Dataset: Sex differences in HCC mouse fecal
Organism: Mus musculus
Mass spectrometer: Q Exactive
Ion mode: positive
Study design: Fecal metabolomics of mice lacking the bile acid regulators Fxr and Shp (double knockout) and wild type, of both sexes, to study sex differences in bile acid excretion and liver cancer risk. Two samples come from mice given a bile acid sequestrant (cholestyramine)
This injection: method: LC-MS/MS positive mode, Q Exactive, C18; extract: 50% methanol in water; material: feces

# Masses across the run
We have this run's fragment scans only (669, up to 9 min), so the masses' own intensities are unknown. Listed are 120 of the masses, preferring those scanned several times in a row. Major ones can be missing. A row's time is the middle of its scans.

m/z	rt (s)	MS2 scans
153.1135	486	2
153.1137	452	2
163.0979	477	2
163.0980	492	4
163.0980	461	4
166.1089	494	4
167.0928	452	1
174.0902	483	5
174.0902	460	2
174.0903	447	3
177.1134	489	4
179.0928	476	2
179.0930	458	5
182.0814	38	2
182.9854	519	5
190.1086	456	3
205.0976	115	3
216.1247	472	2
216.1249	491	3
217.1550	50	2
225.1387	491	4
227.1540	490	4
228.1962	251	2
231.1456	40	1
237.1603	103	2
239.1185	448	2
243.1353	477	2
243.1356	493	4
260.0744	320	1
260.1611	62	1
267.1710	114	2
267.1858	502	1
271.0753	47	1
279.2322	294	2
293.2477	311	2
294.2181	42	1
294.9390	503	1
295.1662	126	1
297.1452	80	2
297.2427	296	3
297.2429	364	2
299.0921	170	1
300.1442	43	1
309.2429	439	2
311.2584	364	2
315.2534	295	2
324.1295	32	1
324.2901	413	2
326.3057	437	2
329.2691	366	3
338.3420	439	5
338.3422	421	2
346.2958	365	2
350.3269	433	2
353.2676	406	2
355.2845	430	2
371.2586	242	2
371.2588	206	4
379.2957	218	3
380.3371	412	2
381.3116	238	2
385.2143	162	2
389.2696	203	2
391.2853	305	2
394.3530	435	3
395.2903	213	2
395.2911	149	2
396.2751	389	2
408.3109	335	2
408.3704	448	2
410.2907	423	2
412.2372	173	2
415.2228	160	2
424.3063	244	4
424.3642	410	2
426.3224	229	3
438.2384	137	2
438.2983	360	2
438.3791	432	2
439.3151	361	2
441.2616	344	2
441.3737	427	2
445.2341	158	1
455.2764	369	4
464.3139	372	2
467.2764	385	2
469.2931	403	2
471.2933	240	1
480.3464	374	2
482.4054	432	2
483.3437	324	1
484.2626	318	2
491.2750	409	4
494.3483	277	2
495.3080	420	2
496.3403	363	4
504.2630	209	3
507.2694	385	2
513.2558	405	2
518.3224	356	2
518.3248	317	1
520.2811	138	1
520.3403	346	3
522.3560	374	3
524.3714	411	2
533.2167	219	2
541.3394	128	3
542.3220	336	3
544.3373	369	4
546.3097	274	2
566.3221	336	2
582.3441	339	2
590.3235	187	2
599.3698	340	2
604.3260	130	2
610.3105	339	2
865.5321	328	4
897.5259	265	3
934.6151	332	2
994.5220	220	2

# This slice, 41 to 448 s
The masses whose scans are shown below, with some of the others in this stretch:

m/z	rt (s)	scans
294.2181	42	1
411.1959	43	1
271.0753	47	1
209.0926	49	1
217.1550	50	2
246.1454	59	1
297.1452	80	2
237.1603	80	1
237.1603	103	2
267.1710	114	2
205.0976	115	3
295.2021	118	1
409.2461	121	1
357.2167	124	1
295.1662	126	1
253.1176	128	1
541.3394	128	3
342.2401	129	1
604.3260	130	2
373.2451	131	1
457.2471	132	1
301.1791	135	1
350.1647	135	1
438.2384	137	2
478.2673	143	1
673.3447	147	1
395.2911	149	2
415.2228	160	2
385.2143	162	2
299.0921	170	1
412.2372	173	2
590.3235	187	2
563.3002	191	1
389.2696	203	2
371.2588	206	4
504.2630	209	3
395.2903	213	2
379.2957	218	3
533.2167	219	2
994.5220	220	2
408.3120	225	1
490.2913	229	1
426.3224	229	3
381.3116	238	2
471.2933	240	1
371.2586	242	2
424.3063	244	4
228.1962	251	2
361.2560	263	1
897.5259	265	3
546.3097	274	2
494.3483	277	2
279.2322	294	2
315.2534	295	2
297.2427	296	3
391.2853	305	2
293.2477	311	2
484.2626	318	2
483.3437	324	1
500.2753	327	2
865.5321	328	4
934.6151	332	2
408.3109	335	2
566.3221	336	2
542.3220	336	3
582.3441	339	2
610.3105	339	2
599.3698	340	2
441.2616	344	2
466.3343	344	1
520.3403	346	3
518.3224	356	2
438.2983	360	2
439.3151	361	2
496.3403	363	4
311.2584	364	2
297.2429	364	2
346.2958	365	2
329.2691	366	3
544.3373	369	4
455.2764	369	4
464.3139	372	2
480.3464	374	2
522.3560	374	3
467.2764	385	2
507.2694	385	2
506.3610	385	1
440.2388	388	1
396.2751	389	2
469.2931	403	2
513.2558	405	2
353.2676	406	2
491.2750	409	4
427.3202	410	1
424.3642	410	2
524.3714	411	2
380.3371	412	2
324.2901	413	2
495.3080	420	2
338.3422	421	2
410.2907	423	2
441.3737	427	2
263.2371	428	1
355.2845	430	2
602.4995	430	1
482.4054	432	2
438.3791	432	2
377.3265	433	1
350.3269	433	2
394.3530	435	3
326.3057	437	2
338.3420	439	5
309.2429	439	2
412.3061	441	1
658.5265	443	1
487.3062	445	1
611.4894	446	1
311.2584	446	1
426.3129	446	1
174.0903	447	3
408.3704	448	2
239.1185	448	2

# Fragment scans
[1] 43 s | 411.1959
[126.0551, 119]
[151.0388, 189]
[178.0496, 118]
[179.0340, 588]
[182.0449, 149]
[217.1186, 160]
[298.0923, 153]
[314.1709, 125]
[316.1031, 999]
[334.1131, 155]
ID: Ion C16H31N2O10+, likely [M+NH4]+ of C16H27NO10; structure open. Likely class: Organooxygen compounds.
Fragment ions: m/z 334.1131 C13H20NO9+; m/z 316.1031 C13H18NO8+; m/z 298.0923 C13H16NO7+; m/z 217.1186 C9H17N2O4+; m/z 182.0449 C8H8NO4+; m/z 179.0340 C9H7O4+; m/z 178.0496 C9H8NO3+; m/z 151.0388 C8H7O3+; m/z 126.0551 C6H8NO2+

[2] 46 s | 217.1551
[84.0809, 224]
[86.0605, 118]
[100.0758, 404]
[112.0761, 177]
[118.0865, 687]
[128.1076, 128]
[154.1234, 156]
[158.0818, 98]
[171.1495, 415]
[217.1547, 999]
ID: Ion C10H21N2O3+, likely [M+H]+ of C10H20N2O3; structure open. Likely class: Carboxylic acids and derivatives. This scan alone may not settle the call.
Fragment ions: m/z 217.1547 C10H21N2O3+ (precursor); m/z 171.1495 C9H19N2O+ (CH2O2 lost); m/z 158.0818 C7H12NO3+ (C3H9N lost); m/z 154.1234 C9H16NO+ (CH5NO2 lost); m/z 128.1076 C7H14NO+ (C3H7NO2 lost); m/z 118.0865 C5H12NO2+ (C5H9NO lost); m/z 112.0761 C6H10NO+; m/z 100.0758 C5H10NO+; m/z 86.0605 C4H8NO+; m/z 84.0809 C5H10N+
Structure candidates for C10H20N2O3 [M+H]+, most likely first: 2-(5-aminopentanoylamino)-3-methylbutanoic acid, CC(C)C(NC(=O)CCCCN)C(=O)O 0.28; something else 0.72

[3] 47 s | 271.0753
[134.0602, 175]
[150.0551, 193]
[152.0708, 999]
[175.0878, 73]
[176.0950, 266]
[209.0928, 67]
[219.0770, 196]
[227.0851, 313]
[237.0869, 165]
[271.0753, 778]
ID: Tentatively Cc1ncc(CO)c(C2NC(C(=O)O)CS2)c1O (C11H14N2O4S, [M+H]+). Likely class: Carboxylic acids and derivatives.
Fragment ions: m/z 271.0753 C11H15N2O4S+ (precursor); m/z 237.0869 C11H13N2O4+ (H2S lost); m/z 227.0851 C10H15N2O2S+ (CO2 lost); m/z 219.0770 C11H11N2O3+; m/z 209.0928 C10H13N2O3+ (CH2OS lost); m/z 176.0950 C10H12N2O+•; m/z 175.0878 C10H11N2O+ (CH4O3S lost); m/z 152.0708 C8H10NO2+; m/z 150.0551 C8H8NO2+; m/z 134.0602 C8H8NO+
Structure candidates for C11H14N2O4S [M+H]+, most likely first: Cc1ncc(CO)c(C2NC(C(=O)O)CS2)c1O 0.55; Cc1ncc(CO)c(C=NC(CS)C(=O)O)c1O (in silico) 0.07; something else 0.38

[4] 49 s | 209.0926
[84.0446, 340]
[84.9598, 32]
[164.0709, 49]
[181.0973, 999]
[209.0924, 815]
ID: Tentatively Cyclo(Pro-Glu), O=C(O)CCC1NC(=O)C2CCCN2C1=O or a related isomer (C10H14N2O4, [M+H-H2O]+). Likely class: Carboxylic acids and derivatives.
Fragment ions: m/z 209.0924 C10H13N2O3+ (precursor); m/z 181.0973 C9H13N2O2+ (CO lost); m/z 164.0709 C9H10NO2+ (CH3NO lost); m/z 84.0446 C4H6NO+

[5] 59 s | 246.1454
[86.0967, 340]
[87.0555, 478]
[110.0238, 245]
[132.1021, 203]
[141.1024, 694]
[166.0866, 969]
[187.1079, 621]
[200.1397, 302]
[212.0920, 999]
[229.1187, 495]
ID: Ion C10H20N3O4+, likely [M+H]+ of C10H19N3O4; structure open. Likely class: Carboxylic acids and derivatives.
Fragment ions: m/z 229.1187 C10H17N2O4+ (NH3 lost); m/z 200.1397 C9H18N3O2+ (CH2O2 lost); m/z 187.1079 C8H15N2O3+ (C2H5NO lost); m/z 166.0866 C9H12NO2+; m/z 141.1024 C7H13N2O+; m/z 132.1021 C6H14NO2+; m/z 110.0238 C5H4NO2+; m/z 87.0555 C3H7N2O+; m/z 86.0967 C5H12N+
Structure candidates for C10H19N3O4 [M+H]+, most likely first: Asparaginyl-Isoleucine, CCC(C)C(NC(=O)C(N)CC(N)=O)C(=O)O 0.18; Asn-Leu, CC(C)CC(NC(=O)C(N)CC(N)=O)C(=O)O 0.04; something else 0.78

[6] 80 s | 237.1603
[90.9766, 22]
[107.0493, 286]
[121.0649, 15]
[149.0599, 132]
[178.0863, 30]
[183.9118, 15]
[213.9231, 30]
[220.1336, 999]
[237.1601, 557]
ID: Tentatively N-(4-aminobutyl)-3-(2-hydroxyphenyl)propanamide, NCCCCNC(=O)CCc1ccccc1O (C13H20N2O2, [M+H]+).
Fragment ions: m/z 237.1601 C13H21N2O2+ (precursor); m/z 220.1336 C13H18NO2+ (NH3 lost); m/z 149.0599 C9H9O2+ (C4H12N2 lost); m/z 107.0493 C7H7O+
Structure candidates for C13H20N2O2 [M+H]+, most likely first: N-(4-aminobutyl)-3-(2-hydroxyphenyl)propanamide, NCCCCNC(=O)CCc1ccccc1O 0.62; N-(4-aminobutyl)-3-(4-hydroxyphenyl)propanimidic acid, NCCCCNC(=O)CCc1ccc(O)cc1 0.04; something else 0.34

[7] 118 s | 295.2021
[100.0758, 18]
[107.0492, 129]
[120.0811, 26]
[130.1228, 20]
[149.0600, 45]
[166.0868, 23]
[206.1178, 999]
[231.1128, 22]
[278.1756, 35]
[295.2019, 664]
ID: Ion C16H27N2O3+, likely [M+H]+ of C16H26N2O3; structure open. This scan alone may not settle the call.
Fragment ions: m/z 295.2019 C16H27N2O3+ (precursor); m/z 206.1178 C12H16NO2+ (C4H11NO lost); m/z 149.0600 C9H9O2+; m/z 107.0492 C7H7O+
Structure candidates for C16H26N2O3 [M+H]+, most likely first: O=C(CCc1ccc(O)cc1)NCCCNCCCCO (in silico) 0.16; something else 0.84

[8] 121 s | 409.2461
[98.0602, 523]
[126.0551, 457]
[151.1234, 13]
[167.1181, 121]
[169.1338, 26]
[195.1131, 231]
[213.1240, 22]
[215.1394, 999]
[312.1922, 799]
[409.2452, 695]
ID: Tentative composition C20H33N4O5+. This scan alone may not settle the call.
Fragment ions: m/z 409.2452 C20H33N4O5+ (precursor); m/z 312.1922 C15H26N3O4+ (C5H7NO lost); m/z 215.1394 C10H19N2O3+; m/z 195.1131 C10H15N2O2+; m/z 167.1181 C9H15N2O+; m/z 126.0551 C6H8NO2+; m/z 98.0602 C5H8NO+
Structure candidates for C20H32N4O5 [M+H]+, most likely first: CC(C)C(NC(=O)C1CCCN1C(=O)C1CCCN1C(=O)C1CCCN1)C(=O)O (in silico) 0.15; something else 0.85

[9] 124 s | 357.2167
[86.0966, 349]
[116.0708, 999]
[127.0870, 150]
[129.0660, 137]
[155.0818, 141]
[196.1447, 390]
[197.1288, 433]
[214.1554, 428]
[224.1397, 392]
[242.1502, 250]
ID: By mass alone: 155.0818 C7H11N2O2+, 129.0660 C5H9N2O2+, 127.0870 C6H11N2O+, 116.0708 C5H10NO2+, 86.0966 C5H12N+.

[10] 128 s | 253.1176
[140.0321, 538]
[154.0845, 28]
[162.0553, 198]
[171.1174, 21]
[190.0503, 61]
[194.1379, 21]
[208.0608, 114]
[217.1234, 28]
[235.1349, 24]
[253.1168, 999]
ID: Mass differences fit C2H7N to 208.0608, C3H9NO2 to 162.0553.

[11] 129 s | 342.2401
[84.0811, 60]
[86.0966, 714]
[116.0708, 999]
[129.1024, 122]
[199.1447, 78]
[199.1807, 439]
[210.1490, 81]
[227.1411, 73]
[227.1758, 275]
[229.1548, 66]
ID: Tentatively Ile-Ile-Pro, CCC(C)C(N)C(=O)NC(C(=O)N1CCCC1C(=O)O)C(C)CC or a related isomer (C17H31N3O4, [M+H]+). Likely class: Carboxylic acids and derivatives.
Fragment ions: m/z 229.1548 C11H21N2O3+; m/z 227.1758 C12H23N2O2+; m/z 210.1490 C12H20NO2+; m/z 199.1807 C11H23N2O+; m/z 199.1447 C10H19N2O2+; m/z 129.1024 C6H13N2O+; m/z 116.0708 C5H10NO2+; m/z 86.0966 C5H12N+; m/z 84.0811 C5H10N+
Structure candidates for C17H31N3O4 [M+H]+, most likely first: Ile-Ile-Pro, CCC(C)C(N)C(=O)NC(C(=O)N1CCCC1C(=O)O)C(C)CC 0.25; Ile-Leu-Pro, CCC(C)C(N)C(=O)NC(CC(C)C)C(=O)N1CCCC1C(=O)O 0.08; Leu-Ile-Pro, CCC(C)C(NC(=O)C(N)CC(C)C)C(=O)N1CCCC1C(=O)O 0.05; Leu-Leu-Pro, CC(C)CC(N)C(=O)NC(CC(C)C)C(=O)N1CCCC1C(=O)O 0.05; something else 0.57

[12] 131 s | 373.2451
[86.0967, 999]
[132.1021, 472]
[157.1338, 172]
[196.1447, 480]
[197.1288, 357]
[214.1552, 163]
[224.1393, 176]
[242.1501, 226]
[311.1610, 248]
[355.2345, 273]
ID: Tentatively Gln-Leu-Ile, CCC(C)C(NC(=O)C(CC(C)C)NC(=O)C(N)CCC(N)=O)C(=O)O or a related isomer (C17H32N4O5, [M+H]+). Likely class: Carboxylic acids and derivatives.
Fragment ions: m/z 355.2345 C17H31N4O4+ (H2O lost); m/z 242.1501 C11H20N3O3+; m/z 224.1393 C11H18N3O2+; m/z 214.1552 C10H20N3O2+; m/z 197.1288 C10H17N2O2+; m/z 196.1447 C10H18N3O+; m/z 157.1338 C8H17N2O+; m/z 132.1021 C6H14NO2+; m/z 86.0967 C5H12N+

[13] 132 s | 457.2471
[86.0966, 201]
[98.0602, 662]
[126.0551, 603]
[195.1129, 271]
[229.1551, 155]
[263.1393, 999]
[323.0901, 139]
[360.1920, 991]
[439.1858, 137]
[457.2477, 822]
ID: By mass alone: 126.0551 C6H8NO2+, 98.0602 C5H8NO+, 86.0966 C5H12N+.

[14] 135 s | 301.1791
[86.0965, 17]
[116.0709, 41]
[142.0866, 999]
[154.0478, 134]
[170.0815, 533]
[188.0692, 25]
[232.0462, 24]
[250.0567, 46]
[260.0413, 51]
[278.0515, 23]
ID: Not annotated.

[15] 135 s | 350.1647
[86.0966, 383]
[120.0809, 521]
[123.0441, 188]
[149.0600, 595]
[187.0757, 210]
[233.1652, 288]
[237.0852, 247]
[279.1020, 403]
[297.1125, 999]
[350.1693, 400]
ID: By mass alone: 123.0441 C7H7O2+, 120.0809 C8H10N+, 86.0966 C5H12N+.

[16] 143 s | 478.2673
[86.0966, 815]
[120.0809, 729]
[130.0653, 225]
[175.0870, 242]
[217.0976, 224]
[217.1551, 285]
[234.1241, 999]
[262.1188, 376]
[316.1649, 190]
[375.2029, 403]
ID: Ion C23H36N5O6+, likely [M+H]+ of C23H35N5O6; structure open.
Fragment ions: m/z 375.2029 C19H27N4O4+; m/z 316.1649 C17H22N3O3+; m/z 262.1188 C13H16N3O3+; m/z 234.1241 C12H16N3O2+; m/z 217.1551 C10H21N2O3+; m/z 217.0976 C12H13N2O2+; m/z 175.0870 C10H11N2O+; m/z 130.0653 C9H8N+; m/z 120.0809 C8H10N+; m/z 86.0966 C5H12N+
Structure candidates for C23H35N5O6 [M+H]+, most likely first: CCC(NC(=O)C(NC(=O)C(CC(N)=O)NC(=O)C(N)Cc1ccccc1)C(C)CC)C(=O)O (in silico) 0.04; CCC(C)C(N)C(=O)NCC(=O)NCC(=O)NC(Cc1ccccc1)C(=O)NC(C)C(=O)OC (in silico) 0.04; CCC(C)C(NC(=O)C(Cc1ccccc1)NC(=O)C(N)CC(N)=O)C(=O)NCCCC(=O)O (in silico) 0.03; something else 0.89

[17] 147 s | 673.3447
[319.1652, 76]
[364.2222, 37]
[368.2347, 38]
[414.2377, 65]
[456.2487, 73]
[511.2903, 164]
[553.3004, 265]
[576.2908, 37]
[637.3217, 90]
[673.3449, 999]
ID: Tentative composition C32H50N4NaO10+. This ion alone may not settle the call.
Fragment ions: m/z 673.3449 C32H50N4NaO10+ (precursor); m/z 511.2903 C26H40N4NaO5+; m/z 319.1652 C17H23N2O4+

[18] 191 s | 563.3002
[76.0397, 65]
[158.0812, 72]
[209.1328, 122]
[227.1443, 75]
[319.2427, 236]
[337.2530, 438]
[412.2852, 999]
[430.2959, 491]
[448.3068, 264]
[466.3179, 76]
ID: Ion formula C26H47N2O9S+; adduct and structure open.

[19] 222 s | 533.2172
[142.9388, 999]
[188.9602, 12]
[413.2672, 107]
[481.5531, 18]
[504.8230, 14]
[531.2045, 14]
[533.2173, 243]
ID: Tentative composition C26H42ClO5S2+.
Fragment ions: m/z 533.2173 C26H42ClO5S2+ (precursor); m/z 142.9388 C2H4ClOS2+

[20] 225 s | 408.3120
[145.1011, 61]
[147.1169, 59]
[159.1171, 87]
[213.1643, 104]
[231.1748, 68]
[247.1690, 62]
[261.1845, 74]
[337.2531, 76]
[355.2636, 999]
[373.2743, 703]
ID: Tentatively 7alpha-hydroxy-3-oxo-5beta-cholan-24-oate, CC(CCC(=O)O)C1CCC2C3C(O)CC4CC(=O)CCC4(C)C3CCC12C or a related isomer (C24H38O4, [M+NH4]+). Likely class: Steroids and steroid derivatives.
Fragment ions: m/z 373.2743 C24H37O3+ (H2O + NH3 lost); m/z 355.2636 C24H35O2+ (2 H2O + NH3 lost); m/z 337.2531 C24H33O+; m/z 261.1845 C17H25O2+; m/z 247.1690 C16H23O2+; m/z 231.1748 C16H23O+; m/z 213.1643 C16H21+; m/z 159.1171 C12H15+; m/z 147.1169 C11H15+; m/z 145.1011 C11H13+

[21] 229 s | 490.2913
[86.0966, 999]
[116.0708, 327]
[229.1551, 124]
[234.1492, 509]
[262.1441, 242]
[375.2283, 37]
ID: Ion C26H40N3O6+, likely [M+H]+ of C26H39N3O6; structure open. Likely class: Carboxylic acids and derivatives.
Fragment ions: m/z 262.1441 C15H20NO3+; m/z 234.1492 C14H20NO2+; m/z 229.1551 C11H21N2O3+; m/z 116.0708 C5H10NO2+; m/z 86.0966 C5H12N+

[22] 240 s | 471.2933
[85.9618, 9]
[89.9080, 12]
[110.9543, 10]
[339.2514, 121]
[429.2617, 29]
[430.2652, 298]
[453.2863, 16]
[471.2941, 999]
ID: Mass differences fit C5H8O4 to 339.2514.

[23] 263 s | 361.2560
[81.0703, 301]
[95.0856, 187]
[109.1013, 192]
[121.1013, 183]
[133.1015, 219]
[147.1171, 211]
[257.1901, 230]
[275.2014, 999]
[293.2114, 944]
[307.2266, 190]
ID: By mass alone: 147.1171 C11H15+, 133.1015 C10H13+, 121.1013 C9H13+, 109.1013 C8H13+, 95.0856 C7H11+, 81.0703 C6H9+.

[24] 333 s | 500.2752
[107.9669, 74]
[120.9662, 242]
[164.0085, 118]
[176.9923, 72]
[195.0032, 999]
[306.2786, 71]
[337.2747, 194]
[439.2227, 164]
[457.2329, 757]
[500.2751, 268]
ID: Ion C23H44NNaO7P+, likely [M+Na]+ of C23H44NO7P; structure open. Likely class: Glycerophospholipids.
Fragment ions: m/z 500.2751 C23H44NNaO7P+ (precursor); m/z 457.2329 C21H39NaO7P+ (C2H5N lost); m/z 439.2227 C21H37NaO6P+ (C2H7NO lost); m/z 337.2747 C21H37O3+; m/z 306.2786 C20H36NO+; m/z 195.0032 C3H9NaO6P+; m/z 176.9923 C3H7NaO5P+; m/z 164.0085 C2H8NNaO4P+
Structure candidates for C23H44NO7P [M+Na]+, most likely first: GP-NAE 18:2, CCCCCC=CCC=CCCCCCCCC(=O)NCCOP(=O)(O)OCC(O)CO 0.24; something else 0.76

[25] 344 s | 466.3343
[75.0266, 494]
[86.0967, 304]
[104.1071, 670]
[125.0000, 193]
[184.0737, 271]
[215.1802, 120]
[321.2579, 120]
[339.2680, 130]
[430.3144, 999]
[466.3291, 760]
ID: Mass differences fit 2 H2O to 430.3144. By mass alone: 104.1071 C5H14NO+, 86.0967 C5H12N+. Ranked ion formulas (unconfirmed): C27H48NO3S+, score 0.36. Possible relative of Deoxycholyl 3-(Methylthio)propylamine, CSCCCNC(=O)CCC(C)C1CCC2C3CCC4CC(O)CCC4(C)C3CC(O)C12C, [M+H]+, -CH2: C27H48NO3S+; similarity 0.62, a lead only.

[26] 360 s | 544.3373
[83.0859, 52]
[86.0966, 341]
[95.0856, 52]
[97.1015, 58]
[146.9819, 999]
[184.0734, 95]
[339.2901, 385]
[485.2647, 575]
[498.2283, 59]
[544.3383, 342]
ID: Probably LPC 18:1, C26H52NO7P, as [M+Na]+.
Fragment ions: m/z 544.3383 C26H52NNaO7P+ (precursor); m/z 485.2647 C23H43NaO7P+ (C3H9N lost); m/z 339.2901 C21H39O3+; m/z 146.9819 C2H5NaO4P+; m/z 97.1015 C7H13+; m/z 95.0856 C7H11+; m/z 86.0966 C5H12N+; m/z 83.0859 C6H11+

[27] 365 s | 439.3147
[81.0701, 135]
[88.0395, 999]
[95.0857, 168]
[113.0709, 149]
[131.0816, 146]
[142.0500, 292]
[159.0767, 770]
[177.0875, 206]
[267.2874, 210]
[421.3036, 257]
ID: Mass differences fit H2O to 421.3036. By mass alone: 159.0767 C6H11N2O3+, 142.0500 C6H8NO3+, 131.0816 C5H11N2O2+, 113.0709 C5H9N2O+, 95.0857 C7H11+, 88.0395 C3H6NO2+, 81.0701 C6H9+. Ranked ion formulas (unconfirmed): C22H44N2NaO5+, score 0.28.

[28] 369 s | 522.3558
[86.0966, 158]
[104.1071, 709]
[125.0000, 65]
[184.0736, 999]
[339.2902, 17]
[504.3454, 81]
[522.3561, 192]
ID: Comes out with scan 26, and the two masses fit one molecule, C26H52NO7P, as [M+Na]+ there and [M+H]+ here. Level 3: LPC 18:1 | C26H52NO7P | [M+H]+.
Fragment ions: m/z 522.3561 C26H53NO7P+ (precursor); m/z 504.3454 C26H51NO6P+ (H2O lost); m/z 184.0736 C5H15NO4P+; m/z 125.0000 C2H6O4P+; m/z 104.1071 C5H14NO+; m/z 86.0966 C5H12N+

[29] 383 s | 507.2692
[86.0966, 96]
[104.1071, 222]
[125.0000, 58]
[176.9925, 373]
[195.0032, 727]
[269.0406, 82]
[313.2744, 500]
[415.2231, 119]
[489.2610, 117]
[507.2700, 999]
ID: By mass alone: 104.1071 C5H14NO+, 86.0966 C5H12N+.

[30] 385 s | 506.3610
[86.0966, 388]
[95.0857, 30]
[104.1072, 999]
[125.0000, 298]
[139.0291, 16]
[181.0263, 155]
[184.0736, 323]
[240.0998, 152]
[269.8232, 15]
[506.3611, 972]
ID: Tentatively the lipid LPC O-18:2 (C26H52NO6P, [M+H]+).
Fragment ions: m/z 506.3611 C26H53NO6P+ (precursor); m/z 240.0998 C8H19NO5P+; m/z 184.0736 C5H15NO4P+; m/z 181.0263 C5H10O5P+; m/z 125.0000 C2H6O4P+; m/z 104.1072 C5H14NO+; m/z 86.0966 C5H12N+

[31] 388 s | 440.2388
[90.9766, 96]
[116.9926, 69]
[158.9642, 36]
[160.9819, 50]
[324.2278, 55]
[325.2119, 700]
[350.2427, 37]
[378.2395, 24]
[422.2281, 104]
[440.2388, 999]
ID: Mass differences fit H2O to 422.2281. Ranked ion formulas (unconfirmed): C21H34N3O7+, score 0.30.

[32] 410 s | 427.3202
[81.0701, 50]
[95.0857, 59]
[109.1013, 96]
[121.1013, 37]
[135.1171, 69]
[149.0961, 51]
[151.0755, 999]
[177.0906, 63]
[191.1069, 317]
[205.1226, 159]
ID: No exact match. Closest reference: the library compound, CC(C)=CCCC(C)=CCCC(C)=CCC=C(C)CCc1cc(O)cc(O)c1O ([M+H]+ 399.2894), shifted by +28.0313 (+C2H4). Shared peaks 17, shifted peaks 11. Formula C28H42O3, [M+H]+. The formula is firmer than the structure.
Fragment ions: m/z 205.1226 C13H17O2+; m/z 191.1069 C12H15O2+; m/z 177.0906 C11H13O2+; m/z 151.0755 C9H11O2+; m/z 135.1171 C10H15+; m/z 121.1013 C9H13+; m/z 109.1013 C8H13+; m/z 95.0857 C7H11+; m/z 81.0701 C6H9+

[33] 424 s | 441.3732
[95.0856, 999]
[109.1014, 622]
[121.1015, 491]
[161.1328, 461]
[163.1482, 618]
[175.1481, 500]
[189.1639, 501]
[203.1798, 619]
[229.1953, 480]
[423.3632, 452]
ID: Ion formula C30H49O2+; adduct and structure open. Likely class: Prenol lipids.
Fragment ions: m/z 423.3632 C30H47O+ (H2O lost); m/z 229.1953 C17H25+; m/z 203.1798 C15H23+; m/z 189.1639 C14H21+; m/z 175.1481 C13H19+; m/z 163.1482 C12H19+; m/z 161.1328 C12H17+; m/z 121.1015 C9H13+; m/z 109.1014 C8H13+; m/z 95.0856 C7H11+

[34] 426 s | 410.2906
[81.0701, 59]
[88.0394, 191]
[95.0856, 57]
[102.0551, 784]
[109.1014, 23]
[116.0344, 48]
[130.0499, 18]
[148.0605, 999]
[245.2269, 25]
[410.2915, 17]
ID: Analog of FA 18:2 amide of aspartic acid; mass difference +14.0157, +CH2. (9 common, 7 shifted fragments) So [M+H]+ of C23H39NO5. The link is tentative.
Fragment ions: m/z 410.2915 C23H40NO5+ (precursor); m/z 245.2269 C18H29+; m/z 148.0605 C5H10NO4+; m/z 130.0499 C5H8NO3+; m/z 116.0344 C4H6NO3+; m/z 109.1014 C8H13+; m/z 102.0551 C4H8NO2+; m/z 95.0856 C7H11+; m/z 88.0394 C3H6NO2+; m/z 81.0701 C6H9+

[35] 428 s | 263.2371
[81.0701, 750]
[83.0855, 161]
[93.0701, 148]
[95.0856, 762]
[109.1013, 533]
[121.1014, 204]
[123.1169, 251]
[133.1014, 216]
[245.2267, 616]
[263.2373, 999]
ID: Ion formula C18H31O+; adduct and structure open. Likely class: Fatty Acyls.
Fragment ions: m/z 263.2373 C18H31O+ (precursor); m/z 245.2267 C18H29+ (H2O lost); m/z 133.1014 C10H13+; m/z 123.1169 C9H15+; m/z 121.1014 C9H13+; m/z 109.1013 C8H13+; m/z 95.0856 C7H11+; m/z 93.0701 C7H9+; m/z 83.0855 C6H11+; m/z 81.0701 C6H9+

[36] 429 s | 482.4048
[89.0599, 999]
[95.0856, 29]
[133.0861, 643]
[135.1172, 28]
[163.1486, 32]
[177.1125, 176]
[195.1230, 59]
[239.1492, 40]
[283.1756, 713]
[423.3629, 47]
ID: Ion C25H56NO7+, likely [M+NH4]+ of C25H52O7; structure open. Likely class: Organooxygen compounds.
Fragment ions: m/z 283.1756 C12H27O7+; m/z 239.1492 C10H23O6+; m/z 195.1230 C8H19O5+
Structure candidates for C25H52O7 [M+NH4]+, most likely first: CCCCCCCCCCCCCOCCOCCOCCOCCOCCOCCO 0.28; CCCCCCCCCCCC(C)OCCOCCOCCOCCOCCOCCO (in silico) 0.06; something else 0.66

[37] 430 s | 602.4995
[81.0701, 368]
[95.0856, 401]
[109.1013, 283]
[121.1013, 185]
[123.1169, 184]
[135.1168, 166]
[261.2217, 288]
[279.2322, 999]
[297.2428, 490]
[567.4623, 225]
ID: Ion formula C34H68NO7+; adduct and structure open.
Fragment ions: m/z 567.4623 C34H63O6+ (H2O + NH3 lost); m/z 297.2428 C18H33O3+; m/z 279.2322 C18H31O2+; m/z 261.2217 C18H29O+; m/z 135.1168 C10H15+; m/z 123.1169 C9H15+; m/z 121.1013 C9H13+; m/z 109.1013 C8H13+; m/z 95.0856 C7H11+; m/z 81.0701 C6H9+

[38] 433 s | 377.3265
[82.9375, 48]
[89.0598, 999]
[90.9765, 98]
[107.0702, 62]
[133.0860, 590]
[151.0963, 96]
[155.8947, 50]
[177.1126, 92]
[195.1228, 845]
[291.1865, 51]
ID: Ion C21H45O5+, likely [M+H]+ of C21H44O5; structure open. Likely class: Organooxygen compounds.
Fragment ions: m/z 195.1228 C8H19O5+; m/z 151.0963 C6H15O4+; m/z 107.0702 C4H11O3+
Structure candidates for C21H44O5 [M+H]+, most likely first: 2-[2-[2-(2-tridecoxyethoxy)ethoxy]ethoxy]ethanol, CCCCCCCCCCCCCOCCOCCOCCOCCO 0.46; 2-[2-[2-[2-(11-methyldodecoxy)ethoxy]ethoxy]ethoxy]ethanol, CC(C)CCCCCCCCCCOCCOCCOCCOCCO 0.03; something else 0.51

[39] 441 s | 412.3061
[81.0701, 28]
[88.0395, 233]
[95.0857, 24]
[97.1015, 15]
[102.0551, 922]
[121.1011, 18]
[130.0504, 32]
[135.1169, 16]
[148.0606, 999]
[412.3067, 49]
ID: Ion C23H42NO5+, likely [M+H]+ of C23H41NO5; structure open. Likely class: Carboxylic acids and derivatives.
Fragment ions: m/z 412.3067 C23H42NO5+ (precursor); m/z 148.0606 C5H10NO4+; m/z 102.0551 C4H8NO2+; m/z 88.0395 C3H6NO2+

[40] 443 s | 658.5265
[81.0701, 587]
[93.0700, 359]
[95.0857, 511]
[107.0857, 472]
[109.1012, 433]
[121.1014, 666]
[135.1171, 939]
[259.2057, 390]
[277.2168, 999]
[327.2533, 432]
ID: Ion C37H72NO8+, likely [M+NH4]+ of C37H68O8; structure open.
Fragment ions: m/z 327.2533 C19H35O4+; m/z 277.2168 C18H29O2+; m/z 259.2057 C18H27O+; m/z 135.1171 C10H15+; m/z 121.1014 C9H13+; m/z 109.1012 C8H13+; m/z 107.0857 C8H11+; m/z 95.0857 C7H11+; m/z 93.0700 C7H9+; m/z 81.0701 C6H9+

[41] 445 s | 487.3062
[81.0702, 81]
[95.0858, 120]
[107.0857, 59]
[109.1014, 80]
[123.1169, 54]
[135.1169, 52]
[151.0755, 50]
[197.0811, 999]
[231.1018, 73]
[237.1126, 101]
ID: Ion formula C29H43O6+; adduct and structure open. Likely class: Prenol lipids.
Fragment ions: m/z 237.1126 C13H17O4+; m/z 231.1018 C14H15O3+; m/z 197.0811 C10H13O4+; m/z 151.0755 C9H11O2+; m/z 135.1169 C10H15+; m/z 123.1169 C9H15+; m/z 109.1014 C8H13+; m/z 107.0857 C8H11+; m/z 95.0858 C7H11+; m/z 81.0702 C6H9+

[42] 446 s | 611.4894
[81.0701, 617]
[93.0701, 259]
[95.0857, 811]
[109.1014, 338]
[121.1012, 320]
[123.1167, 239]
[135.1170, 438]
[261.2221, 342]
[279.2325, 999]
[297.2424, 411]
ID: Tentative composition C36H67O7+.
Fragment ions: m/z 297.2424 C18H33O3+; m/z 279.2325 C18H31O2+; m/z 261.2221 C18H29O+; m/z 135.1170 C10H15+; m/z 123.1167 C9H15+; m/z 121.1012 C9H13+; m/z 109.1014 C8H13+; m/z 95.0857 C7H11+; m/z 93.0701 C7H9+; m/z 81.0701 C6H9+
Structure candidates for C36H68O8 [M+H-H2O]+, most likely first: CCCCCC=CCC(O)C(O)CCCCCCCC(=O)OC(CCCCCCCC(=O)O)C(O)CCCCCCCCO (in silico) 0.07; CCCCCC=CCC(O)C(O)CCCCCCCC(=O)OC(CCCCCCCC(=O)O)C(O)CC(O)CCCCCC (in silico) 0.06; something else 0.87

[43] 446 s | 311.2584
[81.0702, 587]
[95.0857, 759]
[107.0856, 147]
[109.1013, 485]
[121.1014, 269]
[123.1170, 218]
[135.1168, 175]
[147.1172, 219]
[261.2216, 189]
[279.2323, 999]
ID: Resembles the [M+H]+ spectrum of FA 18:2;O (m/z 297.2424); the precursor differs by +CH2. (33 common, 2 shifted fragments) Ion C19H35O3+, neutral C19H34O3. Most simply one more CH2 (methylated form or homolog), position undetermined. The scaffold is a hypothesis.
Fragment ions: m/z 279.2323 C18H31O2+ (CH4O lost); m/z 261.2216 C18H29O+; m/z 147.1172 C11H15+; m/z 135.1168 C10H15+; m/z 123.1170 C9H15+; m/z 121.1014 C9H13+; m/z 109.1013 C8H13+; m/z 107.0856 C8H11+; m/z 95.0857 C7H11+; m/z 81.0702 C6H9+

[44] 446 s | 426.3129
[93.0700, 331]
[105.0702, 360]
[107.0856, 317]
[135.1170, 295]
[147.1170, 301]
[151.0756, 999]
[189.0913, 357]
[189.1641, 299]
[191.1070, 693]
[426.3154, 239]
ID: By mass alone: 147.1170 C11H15+, 135.1170 C10H15+, 107.0856 C8H11+, 105.0702 C8H9+, 93.0700 C7H9+. Ranked ion formulas (unconfirmed): C24H45NO3P+, score 0.25; C26H40N3O2+, score 0.12.

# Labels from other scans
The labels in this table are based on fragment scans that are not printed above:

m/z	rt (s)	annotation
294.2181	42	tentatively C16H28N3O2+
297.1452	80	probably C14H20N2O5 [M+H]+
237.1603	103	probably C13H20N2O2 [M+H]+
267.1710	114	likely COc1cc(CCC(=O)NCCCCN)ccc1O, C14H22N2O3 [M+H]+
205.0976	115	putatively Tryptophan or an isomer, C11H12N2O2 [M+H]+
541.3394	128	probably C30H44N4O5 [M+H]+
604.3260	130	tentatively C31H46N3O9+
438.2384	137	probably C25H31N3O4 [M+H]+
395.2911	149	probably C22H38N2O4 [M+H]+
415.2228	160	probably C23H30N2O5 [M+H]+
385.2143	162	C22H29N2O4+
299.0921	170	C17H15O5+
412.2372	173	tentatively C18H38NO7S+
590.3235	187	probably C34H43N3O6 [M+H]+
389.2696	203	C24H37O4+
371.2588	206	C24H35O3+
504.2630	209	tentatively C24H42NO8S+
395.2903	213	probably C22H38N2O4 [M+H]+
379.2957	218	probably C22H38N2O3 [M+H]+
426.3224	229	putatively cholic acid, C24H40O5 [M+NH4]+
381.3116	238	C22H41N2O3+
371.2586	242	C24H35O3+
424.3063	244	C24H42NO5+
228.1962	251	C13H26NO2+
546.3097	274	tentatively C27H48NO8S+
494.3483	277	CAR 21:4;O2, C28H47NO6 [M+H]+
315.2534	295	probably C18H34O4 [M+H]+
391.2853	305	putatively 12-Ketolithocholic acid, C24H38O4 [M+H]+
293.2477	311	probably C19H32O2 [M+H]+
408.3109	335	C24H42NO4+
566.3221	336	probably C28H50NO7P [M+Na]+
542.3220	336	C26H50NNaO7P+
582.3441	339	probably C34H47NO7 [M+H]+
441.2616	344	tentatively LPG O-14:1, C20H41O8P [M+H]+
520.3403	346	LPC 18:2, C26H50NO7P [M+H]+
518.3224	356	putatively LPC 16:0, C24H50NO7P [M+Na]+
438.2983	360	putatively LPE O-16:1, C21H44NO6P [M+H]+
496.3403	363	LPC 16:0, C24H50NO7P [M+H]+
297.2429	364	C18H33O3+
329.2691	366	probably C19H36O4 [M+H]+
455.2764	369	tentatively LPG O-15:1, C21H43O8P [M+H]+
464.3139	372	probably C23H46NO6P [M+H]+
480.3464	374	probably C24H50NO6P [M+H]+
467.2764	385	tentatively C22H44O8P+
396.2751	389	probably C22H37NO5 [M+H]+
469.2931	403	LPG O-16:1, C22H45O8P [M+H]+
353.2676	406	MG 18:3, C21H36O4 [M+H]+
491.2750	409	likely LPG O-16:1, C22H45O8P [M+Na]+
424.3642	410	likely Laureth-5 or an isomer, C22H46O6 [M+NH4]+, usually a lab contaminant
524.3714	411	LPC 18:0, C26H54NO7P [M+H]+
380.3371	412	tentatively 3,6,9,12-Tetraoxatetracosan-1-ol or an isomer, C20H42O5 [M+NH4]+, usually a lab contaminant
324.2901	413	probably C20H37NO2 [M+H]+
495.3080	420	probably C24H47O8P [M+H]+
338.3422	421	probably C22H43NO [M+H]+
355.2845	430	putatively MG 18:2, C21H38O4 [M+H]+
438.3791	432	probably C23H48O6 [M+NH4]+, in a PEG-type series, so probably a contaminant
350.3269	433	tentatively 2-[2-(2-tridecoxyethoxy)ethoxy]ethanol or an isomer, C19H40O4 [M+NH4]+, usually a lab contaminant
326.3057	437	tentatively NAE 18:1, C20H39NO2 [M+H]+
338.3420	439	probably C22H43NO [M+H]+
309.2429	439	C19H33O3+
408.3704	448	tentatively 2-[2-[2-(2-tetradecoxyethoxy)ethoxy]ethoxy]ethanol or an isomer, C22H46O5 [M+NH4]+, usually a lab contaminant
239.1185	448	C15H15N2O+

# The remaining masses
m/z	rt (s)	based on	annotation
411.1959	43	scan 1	probably C16H27NO10 [M+NH4]+
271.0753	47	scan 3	tentatively Cc1ncc(CO)c(C2NC(C(=O)O)CS2)c1O, C11H14N2O4S [M+H]+
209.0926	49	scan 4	tentatively Cyclo(Pro-Glu) or an isomer, C10H14N2O4 [M+H-H2O]+
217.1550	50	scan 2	probably C10H20N2O3 [M+H]+
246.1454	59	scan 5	probably C10H19N3O4 [M+H]+
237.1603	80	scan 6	tentatively N-(4-aminobutyl)-3-(2-hydroxyphenyl)propanamide, C13H20N2O2 [M+H]+
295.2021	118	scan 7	probably C16H26N2O3 [M+H]+
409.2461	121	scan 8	tentatively C20H33N4O5+
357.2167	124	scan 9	no label
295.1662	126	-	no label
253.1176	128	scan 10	no label
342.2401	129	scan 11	tentatively Ile-Ile-Pro or an isomer, C17H31N3O4 [M+H]+
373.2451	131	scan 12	tentatively Gln-Leu-Ile or an isomer, C17H32N4O5 [M+H]+
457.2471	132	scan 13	no label
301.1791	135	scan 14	no label
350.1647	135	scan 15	no label
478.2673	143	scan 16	probably C23H35N5O6 [M+H]+
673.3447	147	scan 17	tentatively C32H50N4NaO10+
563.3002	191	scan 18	probably C26H47N2O9S+
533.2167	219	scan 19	tentatively C26H42ClO5S2+
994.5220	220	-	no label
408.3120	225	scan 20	tentatively 7alpha-hydroxy-3-oxo-5beta-cholan-24-oate or an isomer, C24H38O4 [M+NH4]+
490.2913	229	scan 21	probably C26H39N3O6 [M+H]+
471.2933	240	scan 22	no label
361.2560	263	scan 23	no label
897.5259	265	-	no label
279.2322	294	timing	probably [M+H-2H2O]+ of the molecule that gives 315.2534 (C18H34O4)
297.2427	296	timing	probably [M+H-H2O]+ of the molecule that gives 315.2534 (C18H34O4)
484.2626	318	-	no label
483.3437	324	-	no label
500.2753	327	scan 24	probably C23H44NO7P [M+Na]+
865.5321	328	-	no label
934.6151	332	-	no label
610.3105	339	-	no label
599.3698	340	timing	probably [M+NH4]+ of the molecule that gives 582.3441 (C34H47NO7)
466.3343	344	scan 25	no label
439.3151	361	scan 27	no label
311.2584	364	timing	probably [M+H-H2O]+ of the molecule that gives 329.2691 (C19H36O4)
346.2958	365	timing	probably [M+NH4]+ of the molecule that gives 329.2691 (C19H36O4)
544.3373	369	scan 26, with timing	probably [M+Na]+ of the molecule that gives 522.3560 (LPC 18:1)
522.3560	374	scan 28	LPC 18:1, C26H52NO7P [M+H]+
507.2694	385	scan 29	no label
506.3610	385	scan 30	tentatively LPC O-18:2, C26H52NO6P [M+H]+
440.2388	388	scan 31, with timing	probably [M+2Na-H]+ of the molecule that gives 396.2751 (C22H37NO5)
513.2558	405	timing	probably [M+2Na-H]+ of the molecule that gives 469.2931 (LPG O-16:1)
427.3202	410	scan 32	probably C28H42O3 [M+H]+
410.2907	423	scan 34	probably C23H39NO5 [M+H]+
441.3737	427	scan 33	C30H49O2+
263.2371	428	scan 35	C18H31O+
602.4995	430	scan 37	C34H68NO7+
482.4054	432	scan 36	probably C25H52O7 [M+NH4]+, in a PEG-type series, so probably a contaminant
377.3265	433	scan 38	probably C21H44O5 [M+H]+
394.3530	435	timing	probably [M+NH4]+ of the molecule that gives 377.3265 (C21H44O5)
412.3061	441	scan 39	probably C23H41NO5 [M+H]+
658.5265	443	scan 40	probably C37H68O8 [M+NH4]+
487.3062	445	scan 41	C29H43O6+
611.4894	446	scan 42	tentatively C36H67O7+
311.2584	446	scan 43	probably C19H34O3 [M+H]+
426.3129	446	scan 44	no label
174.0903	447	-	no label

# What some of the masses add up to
- At 295 s, 3 masses probably come from one molecule, C18H34O4: 315.2534 [M+H]+, 297.2427 [M+H-H2O]+ and 279.2322 [M+H-2H2O]+.
- At 339 s, 2 masses probably come from one molecule, C34H47NO7: 582.3441 [M+H]+ and 599.3698 [M+NH4]+.
- At 366 s, 3 masses probably come from one molecule, C19H36O4: 329.2691 [M+H]+, 346.2958 [M+NH4]+ and 311.2584 [M+H-H2O]+.
- At 374 s, 2 masses probably come from one molecule, LPC 18:1 (C26H52NO7P): 522.3560 [M+H]+ and 544.3373 [M+Na]+.
- At 389 s, 2 masses probably come from one molecule, C22H37NO5: 396.2751 [M+H]+ and 440.2388 [M+2Na-H]+.
- At 403 s, 2 masses probably come from one molecule, LPG O-16:1 (C22H45O8P): 469.2931 [M+H]+ and 513.2558 [M+2Na-H]+.
- At 433 s, 2 masses probably come from one molecule, C21H44O5: 377.3265 [M+H]+ and 394.3530 [M+NH4]+.